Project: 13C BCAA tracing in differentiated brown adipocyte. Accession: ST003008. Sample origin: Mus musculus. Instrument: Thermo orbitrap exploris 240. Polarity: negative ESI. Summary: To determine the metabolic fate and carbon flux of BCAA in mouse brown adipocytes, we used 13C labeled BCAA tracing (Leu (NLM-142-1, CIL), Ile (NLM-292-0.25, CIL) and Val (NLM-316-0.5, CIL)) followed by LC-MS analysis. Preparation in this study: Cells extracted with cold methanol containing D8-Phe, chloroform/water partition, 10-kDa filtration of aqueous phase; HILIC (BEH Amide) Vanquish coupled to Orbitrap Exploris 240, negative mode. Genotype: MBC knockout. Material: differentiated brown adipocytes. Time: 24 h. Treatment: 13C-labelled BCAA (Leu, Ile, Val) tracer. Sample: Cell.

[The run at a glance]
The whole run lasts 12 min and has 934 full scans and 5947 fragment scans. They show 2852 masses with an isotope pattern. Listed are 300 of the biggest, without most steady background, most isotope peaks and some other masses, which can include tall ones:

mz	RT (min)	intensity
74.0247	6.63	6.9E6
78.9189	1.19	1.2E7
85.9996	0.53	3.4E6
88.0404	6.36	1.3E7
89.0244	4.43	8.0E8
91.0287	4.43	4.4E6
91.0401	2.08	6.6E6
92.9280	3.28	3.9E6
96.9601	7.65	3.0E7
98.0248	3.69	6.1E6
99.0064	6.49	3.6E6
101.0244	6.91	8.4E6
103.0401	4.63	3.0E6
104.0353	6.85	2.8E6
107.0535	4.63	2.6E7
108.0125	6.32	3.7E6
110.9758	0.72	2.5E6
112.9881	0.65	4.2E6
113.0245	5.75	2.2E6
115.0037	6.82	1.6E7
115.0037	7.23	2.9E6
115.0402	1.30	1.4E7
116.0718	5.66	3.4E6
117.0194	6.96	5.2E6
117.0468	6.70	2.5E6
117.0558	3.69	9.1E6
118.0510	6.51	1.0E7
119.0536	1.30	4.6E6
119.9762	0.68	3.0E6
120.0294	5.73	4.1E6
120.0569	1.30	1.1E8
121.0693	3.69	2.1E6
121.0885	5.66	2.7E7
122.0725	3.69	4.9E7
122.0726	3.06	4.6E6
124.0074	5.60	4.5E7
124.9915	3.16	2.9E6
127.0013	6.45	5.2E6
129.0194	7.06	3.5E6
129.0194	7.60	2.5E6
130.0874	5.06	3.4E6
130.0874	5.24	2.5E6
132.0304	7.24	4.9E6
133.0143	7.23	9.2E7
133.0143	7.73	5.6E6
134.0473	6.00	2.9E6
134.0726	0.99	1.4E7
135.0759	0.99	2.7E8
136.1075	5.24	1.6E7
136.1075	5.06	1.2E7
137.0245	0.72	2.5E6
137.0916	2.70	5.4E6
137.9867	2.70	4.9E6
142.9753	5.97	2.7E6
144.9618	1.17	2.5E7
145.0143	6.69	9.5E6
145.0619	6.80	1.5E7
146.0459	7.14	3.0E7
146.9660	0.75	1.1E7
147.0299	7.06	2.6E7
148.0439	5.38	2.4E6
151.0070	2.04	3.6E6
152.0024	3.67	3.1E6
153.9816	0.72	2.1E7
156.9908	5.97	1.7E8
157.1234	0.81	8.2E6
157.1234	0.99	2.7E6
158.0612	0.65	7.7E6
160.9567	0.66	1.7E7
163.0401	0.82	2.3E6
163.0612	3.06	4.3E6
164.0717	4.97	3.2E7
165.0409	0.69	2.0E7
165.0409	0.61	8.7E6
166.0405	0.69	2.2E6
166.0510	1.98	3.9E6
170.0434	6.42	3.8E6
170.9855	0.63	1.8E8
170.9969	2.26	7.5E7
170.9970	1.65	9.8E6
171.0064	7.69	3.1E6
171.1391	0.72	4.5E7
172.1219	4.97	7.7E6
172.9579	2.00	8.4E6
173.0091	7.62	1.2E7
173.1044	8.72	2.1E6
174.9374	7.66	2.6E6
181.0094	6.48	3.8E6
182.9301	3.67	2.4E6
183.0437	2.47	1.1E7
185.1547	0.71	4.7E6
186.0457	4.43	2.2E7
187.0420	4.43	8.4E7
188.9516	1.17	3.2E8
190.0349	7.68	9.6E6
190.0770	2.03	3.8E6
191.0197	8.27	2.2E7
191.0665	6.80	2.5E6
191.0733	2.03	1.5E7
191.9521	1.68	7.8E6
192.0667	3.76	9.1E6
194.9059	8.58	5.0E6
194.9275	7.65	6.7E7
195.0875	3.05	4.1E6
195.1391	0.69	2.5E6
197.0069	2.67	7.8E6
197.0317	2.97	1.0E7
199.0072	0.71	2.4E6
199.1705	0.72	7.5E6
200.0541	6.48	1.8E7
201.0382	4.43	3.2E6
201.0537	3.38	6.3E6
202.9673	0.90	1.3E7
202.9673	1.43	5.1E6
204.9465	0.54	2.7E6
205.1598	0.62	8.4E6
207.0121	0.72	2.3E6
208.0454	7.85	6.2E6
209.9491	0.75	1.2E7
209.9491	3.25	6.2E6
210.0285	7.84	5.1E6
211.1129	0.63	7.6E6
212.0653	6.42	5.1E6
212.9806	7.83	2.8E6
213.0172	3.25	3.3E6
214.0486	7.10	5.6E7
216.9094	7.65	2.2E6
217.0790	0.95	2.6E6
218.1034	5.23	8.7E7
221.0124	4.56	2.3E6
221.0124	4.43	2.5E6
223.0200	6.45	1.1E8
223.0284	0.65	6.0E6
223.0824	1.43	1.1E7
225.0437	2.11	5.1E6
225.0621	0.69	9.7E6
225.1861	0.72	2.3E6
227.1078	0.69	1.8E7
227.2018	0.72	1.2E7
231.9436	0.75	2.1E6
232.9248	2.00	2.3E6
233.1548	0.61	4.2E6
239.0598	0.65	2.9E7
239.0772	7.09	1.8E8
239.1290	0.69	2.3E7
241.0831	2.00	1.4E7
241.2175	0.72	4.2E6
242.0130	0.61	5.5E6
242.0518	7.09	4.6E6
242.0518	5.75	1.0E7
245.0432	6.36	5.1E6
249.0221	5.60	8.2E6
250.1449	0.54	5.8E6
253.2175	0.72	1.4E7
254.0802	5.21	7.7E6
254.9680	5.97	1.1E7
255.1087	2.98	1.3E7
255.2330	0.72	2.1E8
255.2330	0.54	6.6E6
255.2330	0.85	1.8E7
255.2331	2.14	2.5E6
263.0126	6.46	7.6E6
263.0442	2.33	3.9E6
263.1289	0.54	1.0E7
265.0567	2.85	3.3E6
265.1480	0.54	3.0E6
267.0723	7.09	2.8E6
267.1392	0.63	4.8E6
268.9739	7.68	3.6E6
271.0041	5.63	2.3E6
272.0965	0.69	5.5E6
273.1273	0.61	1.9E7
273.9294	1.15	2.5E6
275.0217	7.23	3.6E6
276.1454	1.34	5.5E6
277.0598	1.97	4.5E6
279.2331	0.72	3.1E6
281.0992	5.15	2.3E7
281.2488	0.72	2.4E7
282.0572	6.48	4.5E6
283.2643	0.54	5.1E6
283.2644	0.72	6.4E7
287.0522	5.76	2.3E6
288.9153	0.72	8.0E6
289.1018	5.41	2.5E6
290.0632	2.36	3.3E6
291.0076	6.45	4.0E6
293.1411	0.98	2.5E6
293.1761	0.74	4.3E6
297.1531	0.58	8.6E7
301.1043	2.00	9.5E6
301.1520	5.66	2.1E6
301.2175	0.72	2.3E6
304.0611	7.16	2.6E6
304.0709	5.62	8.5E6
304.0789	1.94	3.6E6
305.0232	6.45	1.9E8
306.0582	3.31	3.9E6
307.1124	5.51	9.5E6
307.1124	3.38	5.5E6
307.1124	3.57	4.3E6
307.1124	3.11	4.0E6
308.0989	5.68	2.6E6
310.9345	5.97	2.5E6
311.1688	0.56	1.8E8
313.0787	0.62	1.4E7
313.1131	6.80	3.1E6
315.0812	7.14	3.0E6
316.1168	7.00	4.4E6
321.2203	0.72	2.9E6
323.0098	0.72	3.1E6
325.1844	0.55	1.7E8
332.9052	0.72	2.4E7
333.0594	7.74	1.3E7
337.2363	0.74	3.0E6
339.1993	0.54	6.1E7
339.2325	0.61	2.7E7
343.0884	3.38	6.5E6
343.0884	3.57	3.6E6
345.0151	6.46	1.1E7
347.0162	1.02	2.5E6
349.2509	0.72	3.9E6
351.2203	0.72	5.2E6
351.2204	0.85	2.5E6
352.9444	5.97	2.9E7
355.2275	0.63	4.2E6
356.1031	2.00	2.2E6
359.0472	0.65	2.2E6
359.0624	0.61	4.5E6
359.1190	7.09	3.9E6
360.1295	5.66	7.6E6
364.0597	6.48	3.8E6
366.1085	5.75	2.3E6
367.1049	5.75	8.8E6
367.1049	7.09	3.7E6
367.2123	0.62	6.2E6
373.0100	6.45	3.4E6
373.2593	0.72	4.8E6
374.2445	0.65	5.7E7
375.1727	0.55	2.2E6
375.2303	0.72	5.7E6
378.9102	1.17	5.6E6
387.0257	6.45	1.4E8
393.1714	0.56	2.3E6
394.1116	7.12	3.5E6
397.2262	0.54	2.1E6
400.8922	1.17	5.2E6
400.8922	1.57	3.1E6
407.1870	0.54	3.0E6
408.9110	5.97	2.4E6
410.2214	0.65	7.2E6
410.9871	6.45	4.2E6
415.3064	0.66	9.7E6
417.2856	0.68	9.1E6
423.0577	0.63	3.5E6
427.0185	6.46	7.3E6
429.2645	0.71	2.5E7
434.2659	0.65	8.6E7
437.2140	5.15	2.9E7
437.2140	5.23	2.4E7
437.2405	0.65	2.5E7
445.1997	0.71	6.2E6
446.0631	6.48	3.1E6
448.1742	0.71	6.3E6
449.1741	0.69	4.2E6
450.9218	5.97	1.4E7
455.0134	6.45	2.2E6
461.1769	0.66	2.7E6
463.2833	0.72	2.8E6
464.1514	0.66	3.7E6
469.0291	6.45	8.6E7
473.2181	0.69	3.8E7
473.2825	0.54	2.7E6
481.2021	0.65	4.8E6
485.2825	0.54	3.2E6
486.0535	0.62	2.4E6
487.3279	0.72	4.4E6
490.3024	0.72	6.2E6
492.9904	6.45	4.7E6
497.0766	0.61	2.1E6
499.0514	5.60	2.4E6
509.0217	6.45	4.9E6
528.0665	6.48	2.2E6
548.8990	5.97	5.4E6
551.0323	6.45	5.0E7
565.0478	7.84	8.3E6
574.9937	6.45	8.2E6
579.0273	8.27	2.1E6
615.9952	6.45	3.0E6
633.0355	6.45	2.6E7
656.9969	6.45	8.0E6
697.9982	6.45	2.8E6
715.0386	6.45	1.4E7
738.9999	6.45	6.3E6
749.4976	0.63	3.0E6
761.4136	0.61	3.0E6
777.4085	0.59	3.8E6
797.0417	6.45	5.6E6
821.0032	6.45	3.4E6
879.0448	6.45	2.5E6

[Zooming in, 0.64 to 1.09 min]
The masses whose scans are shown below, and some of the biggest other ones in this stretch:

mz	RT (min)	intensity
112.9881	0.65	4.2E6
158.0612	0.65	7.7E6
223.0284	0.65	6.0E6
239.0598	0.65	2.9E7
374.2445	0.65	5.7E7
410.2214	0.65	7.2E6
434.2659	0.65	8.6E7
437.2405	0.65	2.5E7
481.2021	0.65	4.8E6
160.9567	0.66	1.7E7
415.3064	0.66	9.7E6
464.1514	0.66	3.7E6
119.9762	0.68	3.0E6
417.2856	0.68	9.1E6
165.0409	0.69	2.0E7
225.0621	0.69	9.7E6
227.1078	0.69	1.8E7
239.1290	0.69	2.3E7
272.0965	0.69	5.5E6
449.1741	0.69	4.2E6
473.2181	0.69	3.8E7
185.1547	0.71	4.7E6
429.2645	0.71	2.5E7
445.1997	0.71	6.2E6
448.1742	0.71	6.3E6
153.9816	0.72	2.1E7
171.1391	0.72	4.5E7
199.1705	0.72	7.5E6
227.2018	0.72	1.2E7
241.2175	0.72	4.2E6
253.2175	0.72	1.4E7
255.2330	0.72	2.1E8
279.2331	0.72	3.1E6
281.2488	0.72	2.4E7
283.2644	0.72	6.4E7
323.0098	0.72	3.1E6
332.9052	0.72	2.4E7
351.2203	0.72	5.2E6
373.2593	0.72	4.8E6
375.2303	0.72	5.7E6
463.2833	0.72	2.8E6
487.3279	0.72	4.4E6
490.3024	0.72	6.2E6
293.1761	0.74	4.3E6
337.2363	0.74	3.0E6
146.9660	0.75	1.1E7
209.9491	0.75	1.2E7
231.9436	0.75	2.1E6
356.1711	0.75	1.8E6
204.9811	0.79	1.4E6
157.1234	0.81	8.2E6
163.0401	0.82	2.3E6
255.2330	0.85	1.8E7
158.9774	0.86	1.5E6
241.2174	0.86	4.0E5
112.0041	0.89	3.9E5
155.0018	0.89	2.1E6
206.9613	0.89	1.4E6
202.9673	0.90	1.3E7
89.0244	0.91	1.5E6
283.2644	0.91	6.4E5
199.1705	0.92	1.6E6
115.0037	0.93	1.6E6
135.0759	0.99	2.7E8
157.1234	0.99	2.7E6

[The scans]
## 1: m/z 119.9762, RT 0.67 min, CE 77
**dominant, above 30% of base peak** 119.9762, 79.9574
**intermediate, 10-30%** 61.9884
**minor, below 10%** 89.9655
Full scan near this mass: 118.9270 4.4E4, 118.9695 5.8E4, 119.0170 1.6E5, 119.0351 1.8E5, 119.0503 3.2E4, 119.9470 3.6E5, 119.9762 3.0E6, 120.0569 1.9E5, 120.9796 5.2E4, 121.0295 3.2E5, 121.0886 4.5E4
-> Composition C2H2NO3S-; not identified further. Confidence 0.99.

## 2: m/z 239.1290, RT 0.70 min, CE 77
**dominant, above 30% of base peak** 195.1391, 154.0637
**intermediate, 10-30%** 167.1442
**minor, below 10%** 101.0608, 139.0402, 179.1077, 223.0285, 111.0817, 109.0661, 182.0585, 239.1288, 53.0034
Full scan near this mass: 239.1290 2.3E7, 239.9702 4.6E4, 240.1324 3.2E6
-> Peaks explained: 195.1391 C12H19O2-, 179.1077 C11H15O2-, 167.1442 C11H19O-, 139.0402 C7H7O3-, 101.0608 C5H9O2-. C13H19O4-; most likely C13H20O4 as [M-H]-. No structure assigned. Confidence 0.99.
Structure candidates for C13H20O4 [M-H]-, most likely first:
  0.07 CC(C)CC(=O)C1=C(O)C(CC(C)C)OC1=O
  0.07 CC(C)(C)C(=O)C1(O)OC(=O)C=C1C(C)(C)C (in silico)
  0.86 none of these

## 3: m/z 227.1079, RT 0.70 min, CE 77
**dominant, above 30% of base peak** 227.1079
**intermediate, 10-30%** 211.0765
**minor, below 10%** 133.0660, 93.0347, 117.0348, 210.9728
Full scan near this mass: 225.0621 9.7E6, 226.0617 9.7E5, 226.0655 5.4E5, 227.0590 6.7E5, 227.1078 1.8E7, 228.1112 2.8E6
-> Fragment formulas: 211.0765 C14H11O2-, 133.0660 C9H9O-. Composition C15H15O2-; not identified further. Confidence 1.00. Likely class: Benzene and substituted derivatives.

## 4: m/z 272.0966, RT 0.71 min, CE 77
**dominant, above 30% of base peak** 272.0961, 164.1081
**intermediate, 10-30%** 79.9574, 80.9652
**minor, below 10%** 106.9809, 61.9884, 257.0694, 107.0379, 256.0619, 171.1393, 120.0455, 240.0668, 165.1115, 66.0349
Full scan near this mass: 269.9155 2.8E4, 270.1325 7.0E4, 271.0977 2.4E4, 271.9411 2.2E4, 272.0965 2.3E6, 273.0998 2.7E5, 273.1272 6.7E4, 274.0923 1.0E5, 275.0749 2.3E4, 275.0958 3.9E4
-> Fragments: 164.1081 C10H14NO-, 106.9809 C2H3O3S-, 80.9652 HO3S-. C12H18NO4S-; most likely C12H19NO4S as [M-H]-. No structure assigned. Confidence 0.99.

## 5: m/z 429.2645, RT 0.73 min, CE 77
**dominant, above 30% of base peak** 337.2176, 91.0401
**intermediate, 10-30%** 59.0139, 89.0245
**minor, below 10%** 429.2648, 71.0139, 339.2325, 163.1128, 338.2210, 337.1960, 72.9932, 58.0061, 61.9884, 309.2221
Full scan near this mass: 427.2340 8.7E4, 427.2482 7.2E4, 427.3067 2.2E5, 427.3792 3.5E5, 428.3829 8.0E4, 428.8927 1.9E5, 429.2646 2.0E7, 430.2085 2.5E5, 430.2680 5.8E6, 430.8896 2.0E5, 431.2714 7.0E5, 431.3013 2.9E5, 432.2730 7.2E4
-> Assigned product ions: 337.2176 C23H29O2-, 91.0401 C3H7O3-, 59.0139 C2H3O2-. Ion formula probably C26H37O5-. Confidence 0.83.

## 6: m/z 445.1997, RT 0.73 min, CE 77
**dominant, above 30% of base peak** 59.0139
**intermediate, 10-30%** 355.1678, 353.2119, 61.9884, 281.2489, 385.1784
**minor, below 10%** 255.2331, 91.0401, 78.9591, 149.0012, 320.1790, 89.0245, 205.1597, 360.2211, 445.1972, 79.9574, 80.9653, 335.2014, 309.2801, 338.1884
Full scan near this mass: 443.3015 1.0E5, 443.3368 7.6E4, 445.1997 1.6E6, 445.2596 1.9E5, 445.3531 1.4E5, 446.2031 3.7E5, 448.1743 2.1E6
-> Fragments: 385.1784 C19H30O6P-, 355.1678 C18H28O5P-, 281.2489 C18H33O2-, 255.2331 C16H31O2-, 91.0401 C3H7O3-, 59.0139 C2H3O2-. The ion is best explained as C21H34O8P-.

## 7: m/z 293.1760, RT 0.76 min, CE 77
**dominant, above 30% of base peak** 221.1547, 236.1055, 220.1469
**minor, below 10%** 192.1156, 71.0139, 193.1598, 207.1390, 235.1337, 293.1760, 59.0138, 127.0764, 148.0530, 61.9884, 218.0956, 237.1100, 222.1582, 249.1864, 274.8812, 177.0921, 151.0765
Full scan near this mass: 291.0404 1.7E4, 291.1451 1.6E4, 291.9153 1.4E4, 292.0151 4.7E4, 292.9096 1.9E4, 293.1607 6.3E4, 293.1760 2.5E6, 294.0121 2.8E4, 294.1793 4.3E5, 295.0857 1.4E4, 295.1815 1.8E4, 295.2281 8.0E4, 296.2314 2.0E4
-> Assigned product ions: 221.1547 C14H21O2-, 193.1598 C13H21O-, 71.0139 C3H3O2-. Tentatively CC(C)(C)C1=CC(O)(CCC(=O)O)C=C(C(C)(C)C)C1=O or a related isomer (C17H26O4, [M-H]-). Confidence 0.52. Likely class: Prenol lipids.
Structure candidates for C17H26O4 [M-H]-, most likely first:
  0.48 CC(C)(C)C1=CC(O)(CCC(=O)O)C=C(C(C)(C)C)C1=O
  0.10 2-(3,5-ditert-butyl-4-hydroxyphenoxy)propanoic acid, CC(Oc1cc(C(C)(C)C)c(O)c(C(C)(C)C)c1)C(=O)O
  0.42 none of these

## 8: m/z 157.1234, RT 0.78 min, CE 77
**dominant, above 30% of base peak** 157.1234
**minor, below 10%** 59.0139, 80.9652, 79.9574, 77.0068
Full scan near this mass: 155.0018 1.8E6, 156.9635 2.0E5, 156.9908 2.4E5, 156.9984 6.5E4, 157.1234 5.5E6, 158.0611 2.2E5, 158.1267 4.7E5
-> C9H17O2-; most likely C9H18O2 as [M-H]-. No structure assigned. Confidence 0.99.
Structure candidates for C9H18O2 [M-H]-, most likely first:
  0.17 3,5,5-trimethyl-hexanoic acid, CC(CC(=O)O)CC(C)(C)C
  0.83 none of these

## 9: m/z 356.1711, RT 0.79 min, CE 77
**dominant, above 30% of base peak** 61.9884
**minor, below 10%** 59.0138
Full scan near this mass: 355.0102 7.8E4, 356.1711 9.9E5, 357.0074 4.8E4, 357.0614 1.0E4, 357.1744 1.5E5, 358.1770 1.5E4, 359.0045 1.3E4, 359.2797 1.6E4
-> Appears at about the same time as scan 7, and the two masses fit one molecule, C17H26O4, as [M-H]- there and [M+NO3]- here. The ion is then C17H26NO7-.

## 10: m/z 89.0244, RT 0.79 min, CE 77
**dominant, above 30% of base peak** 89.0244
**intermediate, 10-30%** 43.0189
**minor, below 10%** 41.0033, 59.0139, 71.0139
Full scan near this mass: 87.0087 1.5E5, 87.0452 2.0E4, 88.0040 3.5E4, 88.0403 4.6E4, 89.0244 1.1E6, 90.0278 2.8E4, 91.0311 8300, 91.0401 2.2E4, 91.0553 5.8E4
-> Assigned ions: 59.0139 C2H3O2-, 43.0189 C2H3O-, 41.0033 C2HO-. Composition C3H5O3-; not identified further. Confidence 1.00.

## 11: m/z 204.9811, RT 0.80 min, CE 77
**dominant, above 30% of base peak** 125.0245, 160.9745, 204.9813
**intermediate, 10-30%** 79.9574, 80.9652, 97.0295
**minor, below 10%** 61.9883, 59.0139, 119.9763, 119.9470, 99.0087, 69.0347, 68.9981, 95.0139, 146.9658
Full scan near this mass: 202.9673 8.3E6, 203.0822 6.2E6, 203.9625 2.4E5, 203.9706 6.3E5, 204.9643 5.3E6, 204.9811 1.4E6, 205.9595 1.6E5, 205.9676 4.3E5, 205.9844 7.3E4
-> Fragment formulas: 125.0245 C6H5O3-, 97.0295 C5H5O2-, 80.9652 HO3S-, 59.0139 C2H3O2-. Composition C6H5O6S-; not identified further. Confidence 0.99.

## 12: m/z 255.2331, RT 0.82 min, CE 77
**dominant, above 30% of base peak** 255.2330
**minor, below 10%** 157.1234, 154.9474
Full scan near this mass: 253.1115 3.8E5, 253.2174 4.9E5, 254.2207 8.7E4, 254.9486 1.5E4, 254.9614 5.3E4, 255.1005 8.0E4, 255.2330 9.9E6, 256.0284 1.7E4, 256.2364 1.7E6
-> C16H31O2-; most likely C16H32O2 as [M-H]-. No structure assigned. A better scan would help confirm this. Confidence 0.70.

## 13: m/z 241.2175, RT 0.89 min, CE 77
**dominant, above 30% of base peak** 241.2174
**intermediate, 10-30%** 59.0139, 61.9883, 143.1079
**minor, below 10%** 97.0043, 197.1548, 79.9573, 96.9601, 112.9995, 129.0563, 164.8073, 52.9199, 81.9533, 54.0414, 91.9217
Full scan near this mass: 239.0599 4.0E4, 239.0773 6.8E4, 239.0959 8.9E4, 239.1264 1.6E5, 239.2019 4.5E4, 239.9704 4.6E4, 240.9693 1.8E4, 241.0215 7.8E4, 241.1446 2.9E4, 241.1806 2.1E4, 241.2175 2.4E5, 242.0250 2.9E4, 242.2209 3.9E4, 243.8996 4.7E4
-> Assigned ions: 197.1548 C12H21O2-, 143.1079 C8H15O2-, 59.0139 C2H3O2-. Composition C15H29O2-; not identified further. Confidence 0.95. Likely class: Fatty Acyls.

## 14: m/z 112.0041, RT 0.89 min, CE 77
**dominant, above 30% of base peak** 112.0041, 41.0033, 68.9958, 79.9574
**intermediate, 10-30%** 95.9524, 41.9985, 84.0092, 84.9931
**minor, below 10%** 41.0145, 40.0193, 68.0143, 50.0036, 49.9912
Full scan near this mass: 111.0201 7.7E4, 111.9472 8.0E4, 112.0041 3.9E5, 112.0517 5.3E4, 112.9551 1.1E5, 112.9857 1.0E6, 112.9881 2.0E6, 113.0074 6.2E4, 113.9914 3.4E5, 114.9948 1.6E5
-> Losses from the precursor: HCN to 84.9931, CO to 84.0092. Small ions: 84.0092 C3H2NO2-, 68.0143 C3H2NO-, 41.0033 C2HO-, 40.0193 C2H2N-.

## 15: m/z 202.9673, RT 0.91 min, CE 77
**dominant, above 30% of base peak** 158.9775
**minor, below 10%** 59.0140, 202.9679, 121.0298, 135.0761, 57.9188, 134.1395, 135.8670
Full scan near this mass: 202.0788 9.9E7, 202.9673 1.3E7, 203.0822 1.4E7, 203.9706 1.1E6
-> Fragments: 158.9775 C7H5Cl2-, 59.0140 C2H3O2-. C8H5Cl2O2-; most likely C8H6Cl2O2 as [M-H]-. No structure assigned. Confidence 0.99.

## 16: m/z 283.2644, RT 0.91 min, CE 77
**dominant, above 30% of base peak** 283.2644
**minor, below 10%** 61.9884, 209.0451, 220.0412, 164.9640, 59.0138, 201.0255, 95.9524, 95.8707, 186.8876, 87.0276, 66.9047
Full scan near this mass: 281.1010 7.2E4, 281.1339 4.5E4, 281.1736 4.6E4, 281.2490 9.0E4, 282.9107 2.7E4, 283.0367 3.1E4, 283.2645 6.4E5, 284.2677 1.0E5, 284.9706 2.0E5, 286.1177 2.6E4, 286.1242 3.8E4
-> Composition C18H35O2-; not identified further.

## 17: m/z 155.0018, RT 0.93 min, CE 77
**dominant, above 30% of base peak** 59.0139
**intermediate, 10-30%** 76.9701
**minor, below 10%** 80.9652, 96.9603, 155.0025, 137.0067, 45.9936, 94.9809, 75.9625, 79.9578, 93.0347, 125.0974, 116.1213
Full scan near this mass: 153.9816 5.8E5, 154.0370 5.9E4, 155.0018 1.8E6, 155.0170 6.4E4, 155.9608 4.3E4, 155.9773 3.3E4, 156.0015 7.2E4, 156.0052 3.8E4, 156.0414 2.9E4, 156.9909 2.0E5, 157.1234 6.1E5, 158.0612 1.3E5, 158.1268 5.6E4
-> Ion formula probably C3H7O5S-. This spectrum alone may not be enough to confirm it. Confidence 0.84.
Structure candidates for C3H8O5S [M-H]-, most likely first:
  0.45 LLQ, O=S(=O)(O)CC(O)CO
  0.03 2,2-dihydroxypropane-1-sulfonic acid, CC(O)(O)CS(=O)(=O)O
  0.52 none of these

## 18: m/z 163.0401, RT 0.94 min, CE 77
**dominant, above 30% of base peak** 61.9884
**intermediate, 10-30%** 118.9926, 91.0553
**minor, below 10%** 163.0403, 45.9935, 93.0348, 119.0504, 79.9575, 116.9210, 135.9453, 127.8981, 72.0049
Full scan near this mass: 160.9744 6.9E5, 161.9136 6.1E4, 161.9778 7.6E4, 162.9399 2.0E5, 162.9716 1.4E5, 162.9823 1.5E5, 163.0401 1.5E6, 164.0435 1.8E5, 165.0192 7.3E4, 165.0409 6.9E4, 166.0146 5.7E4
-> Composition C9H7O3-; not identified further. Much of the strong signal is not assigned to this ion.

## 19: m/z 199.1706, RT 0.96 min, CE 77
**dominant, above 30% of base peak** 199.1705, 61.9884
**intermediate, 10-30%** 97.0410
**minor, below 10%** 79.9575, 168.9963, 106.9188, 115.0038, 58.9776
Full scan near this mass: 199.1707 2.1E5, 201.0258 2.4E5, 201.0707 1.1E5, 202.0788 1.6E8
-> Ion formula probably C12H23O2-.

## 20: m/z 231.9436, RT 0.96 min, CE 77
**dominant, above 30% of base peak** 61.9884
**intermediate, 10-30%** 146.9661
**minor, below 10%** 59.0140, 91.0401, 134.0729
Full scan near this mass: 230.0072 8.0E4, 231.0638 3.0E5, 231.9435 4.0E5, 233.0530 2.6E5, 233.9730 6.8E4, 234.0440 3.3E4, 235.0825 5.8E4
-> Likely inorganic or metal-containing ion. Confidence 0.80.

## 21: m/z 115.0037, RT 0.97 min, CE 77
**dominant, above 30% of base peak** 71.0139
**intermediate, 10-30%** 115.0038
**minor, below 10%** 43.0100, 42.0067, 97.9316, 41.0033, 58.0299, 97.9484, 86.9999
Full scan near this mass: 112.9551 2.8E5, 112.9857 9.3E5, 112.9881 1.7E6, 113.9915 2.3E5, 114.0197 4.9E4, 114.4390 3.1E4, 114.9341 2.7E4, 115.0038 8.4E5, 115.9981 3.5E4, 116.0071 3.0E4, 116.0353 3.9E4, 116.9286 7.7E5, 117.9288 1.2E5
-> Composition C4H3O4-; not identified further. Confidence 1.00.

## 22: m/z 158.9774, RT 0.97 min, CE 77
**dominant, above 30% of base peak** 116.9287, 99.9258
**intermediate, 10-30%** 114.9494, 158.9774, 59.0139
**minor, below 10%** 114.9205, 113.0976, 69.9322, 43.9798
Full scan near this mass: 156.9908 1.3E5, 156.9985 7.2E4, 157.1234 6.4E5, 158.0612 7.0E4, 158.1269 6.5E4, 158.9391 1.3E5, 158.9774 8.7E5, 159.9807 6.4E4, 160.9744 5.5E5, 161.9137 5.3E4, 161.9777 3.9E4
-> Composition C7H5Cl2-; not identified further. May be an in-source fragment. Much of the strong signal is not assigned to this ion.

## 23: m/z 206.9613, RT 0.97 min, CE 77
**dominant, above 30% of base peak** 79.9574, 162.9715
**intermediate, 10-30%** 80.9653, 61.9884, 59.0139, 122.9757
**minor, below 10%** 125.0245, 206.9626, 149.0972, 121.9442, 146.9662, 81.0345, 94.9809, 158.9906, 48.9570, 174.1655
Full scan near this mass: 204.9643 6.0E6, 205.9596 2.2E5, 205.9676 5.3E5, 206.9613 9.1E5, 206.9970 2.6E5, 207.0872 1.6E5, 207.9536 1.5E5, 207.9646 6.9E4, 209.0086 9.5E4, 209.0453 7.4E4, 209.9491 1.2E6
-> Likely inorganic or metal-containing ion. Confidence 0.80.

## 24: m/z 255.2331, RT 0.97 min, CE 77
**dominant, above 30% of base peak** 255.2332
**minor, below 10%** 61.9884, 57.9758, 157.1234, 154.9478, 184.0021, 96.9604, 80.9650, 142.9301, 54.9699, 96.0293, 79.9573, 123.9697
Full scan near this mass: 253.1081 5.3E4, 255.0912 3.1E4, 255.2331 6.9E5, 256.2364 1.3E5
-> Composition C16H31O2-; not identified further.

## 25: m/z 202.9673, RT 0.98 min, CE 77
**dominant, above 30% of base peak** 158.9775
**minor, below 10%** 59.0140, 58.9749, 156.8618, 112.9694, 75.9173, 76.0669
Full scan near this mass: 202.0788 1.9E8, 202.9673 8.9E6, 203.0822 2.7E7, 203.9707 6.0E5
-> Losses from the precursor: CO2 to 158.9775. Peaks explained: 158.9775 C7H5Cl2-, 59.0140 C2H3O2-. C8H5Cl2O2-; most likely C8H6Cl2O2 as [M-H]-. No structure assigned. Confidence 0.74. The spectrum may be mixed.
Structure candidates for C8H6Cl2O2 [M-H]-, most likely first:
  0.26 2-(3,4-dichlorophenyl)acetic acid, O=C(O)Cc1ccc(Cl)c(Cl)c1
  0.07 2-chloro-6-(chloromethyl)benzoic acid, O=C(O)c1c(Cl)cccc1CCl
  0.07 2-(2,6-dichlorophenyl)acetic acid, O=C(O)Cc1c(Cl)cccc1Cl
  0.03 2-(2,4-dichlorophenyl)acetic acid, O=C(O)Cc1ccc(Cl)cc1Cl
  0.57 none of these

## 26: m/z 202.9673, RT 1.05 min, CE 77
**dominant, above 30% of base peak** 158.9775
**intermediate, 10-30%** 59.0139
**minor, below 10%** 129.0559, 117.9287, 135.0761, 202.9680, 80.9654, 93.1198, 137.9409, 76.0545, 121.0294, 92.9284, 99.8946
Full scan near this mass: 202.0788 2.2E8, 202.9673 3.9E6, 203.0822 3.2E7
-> Fragment formulas: 158.9775 C7H5Cl2-, 59.0139 C2H3O2-. C8H5Cl2O2-; most likely C8H6Cl2O2 as [M-H]-. No structure assigned. Confidence 0.98.

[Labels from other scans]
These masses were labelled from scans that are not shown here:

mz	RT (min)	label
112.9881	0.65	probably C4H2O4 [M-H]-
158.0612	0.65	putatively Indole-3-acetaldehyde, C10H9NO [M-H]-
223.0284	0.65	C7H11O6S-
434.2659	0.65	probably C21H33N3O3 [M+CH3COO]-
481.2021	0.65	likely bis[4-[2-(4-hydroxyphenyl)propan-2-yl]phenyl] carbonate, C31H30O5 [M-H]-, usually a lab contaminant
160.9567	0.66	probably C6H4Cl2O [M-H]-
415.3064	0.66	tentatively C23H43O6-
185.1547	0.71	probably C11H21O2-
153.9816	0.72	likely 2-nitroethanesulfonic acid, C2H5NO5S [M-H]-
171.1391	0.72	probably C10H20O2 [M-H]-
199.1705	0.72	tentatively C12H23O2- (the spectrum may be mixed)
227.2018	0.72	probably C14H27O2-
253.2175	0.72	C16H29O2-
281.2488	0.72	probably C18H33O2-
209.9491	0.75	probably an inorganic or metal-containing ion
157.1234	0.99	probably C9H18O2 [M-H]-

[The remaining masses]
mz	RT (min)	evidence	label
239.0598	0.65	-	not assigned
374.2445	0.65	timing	probably [M-H]- of the molecule that gives 434.2659 (C21H33N3O3)
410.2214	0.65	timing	probably [M+Cl]- of the molecule that gives 434.2659 (C21H33N3O3)
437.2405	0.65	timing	probably [M+NO3]- of the molecule that gives 434.2659 (C21H33N3O3)
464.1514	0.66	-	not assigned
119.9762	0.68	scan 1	C2H2NO3S-
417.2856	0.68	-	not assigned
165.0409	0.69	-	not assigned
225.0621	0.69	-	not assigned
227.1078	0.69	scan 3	C15H15O2-
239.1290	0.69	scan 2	probably C13H20O4 [M-H]-
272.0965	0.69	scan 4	probably C12H19NO4S [M-H]-
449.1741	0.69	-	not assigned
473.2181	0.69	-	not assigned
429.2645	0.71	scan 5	tentatively C26H37O5-
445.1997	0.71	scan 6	C21H34O8P-
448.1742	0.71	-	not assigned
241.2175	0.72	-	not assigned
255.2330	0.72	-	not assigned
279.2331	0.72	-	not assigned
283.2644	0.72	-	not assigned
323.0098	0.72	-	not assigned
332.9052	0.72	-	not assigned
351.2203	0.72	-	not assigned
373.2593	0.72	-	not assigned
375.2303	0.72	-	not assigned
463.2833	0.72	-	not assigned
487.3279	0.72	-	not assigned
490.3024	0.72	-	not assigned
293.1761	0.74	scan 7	tentatively CC(C)(C)C1=CC(O)(CCC(=O)O)C=C(C(C)(C)C)C1=O or an isomer, C17H26O4 [M-H]-, usually a lab contaminant
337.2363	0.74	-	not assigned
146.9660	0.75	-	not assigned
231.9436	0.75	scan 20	probably an inorganic or metal-containing ion
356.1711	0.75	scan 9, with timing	probably [M+NO3]- of the molecule that gives 293.1761 (tentatively CC(C)(C)C1=CC(O)(CCC(=O)O)C=C(C(C)(C)C)C1=O or an isomer), usually a lab contaminant
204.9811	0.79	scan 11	C6H5O6S-
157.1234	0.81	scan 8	probably C9H18O2 [M-H]-
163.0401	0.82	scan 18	probably C9H7O3- (the spectrum may be mixed)
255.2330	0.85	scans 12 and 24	probably C16H32O2 [M-H]-
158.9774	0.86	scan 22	probably C7H5Cl2- (the spectrum may be mixed)
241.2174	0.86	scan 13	C15H29O2-
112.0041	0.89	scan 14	not assigned
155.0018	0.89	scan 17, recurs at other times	tentatively C3H7O5S- (perhaps background, or a peak's tail)
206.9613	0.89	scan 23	probably an inorganic or metal-containing ion
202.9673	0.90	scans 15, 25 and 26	probably C8H6Cl2O2 [M-H]-
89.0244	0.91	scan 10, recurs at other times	C3H5O3- (perhaps background, or a peak's tail)
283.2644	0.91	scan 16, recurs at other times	probably C18H35O2- (perhaps background, or a peak's tail)
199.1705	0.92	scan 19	tentatively C12H23O2-
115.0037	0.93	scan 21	C4H3O4-
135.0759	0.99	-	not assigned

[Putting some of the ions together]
- At 0.65 min, 4 masses probably come from one molecule, C21H33N3O3: 434.2659 [M+CH3COO]-, 374.2445 [M-H]-, 410.2214 [M+Cl]- and 437.2405 [M+NO3]-.
- At 0.74 min, 2 masses probably come from one molecule, tentatively CC(C)(C)C1=CC(O)(CCC(=O)O)C=C(C(C)(C)C)C1=O or an isomer (C17H26O4), usually a lab contaminant: 293.1761 [M-H]- and 356.1711 [M+NO3]-.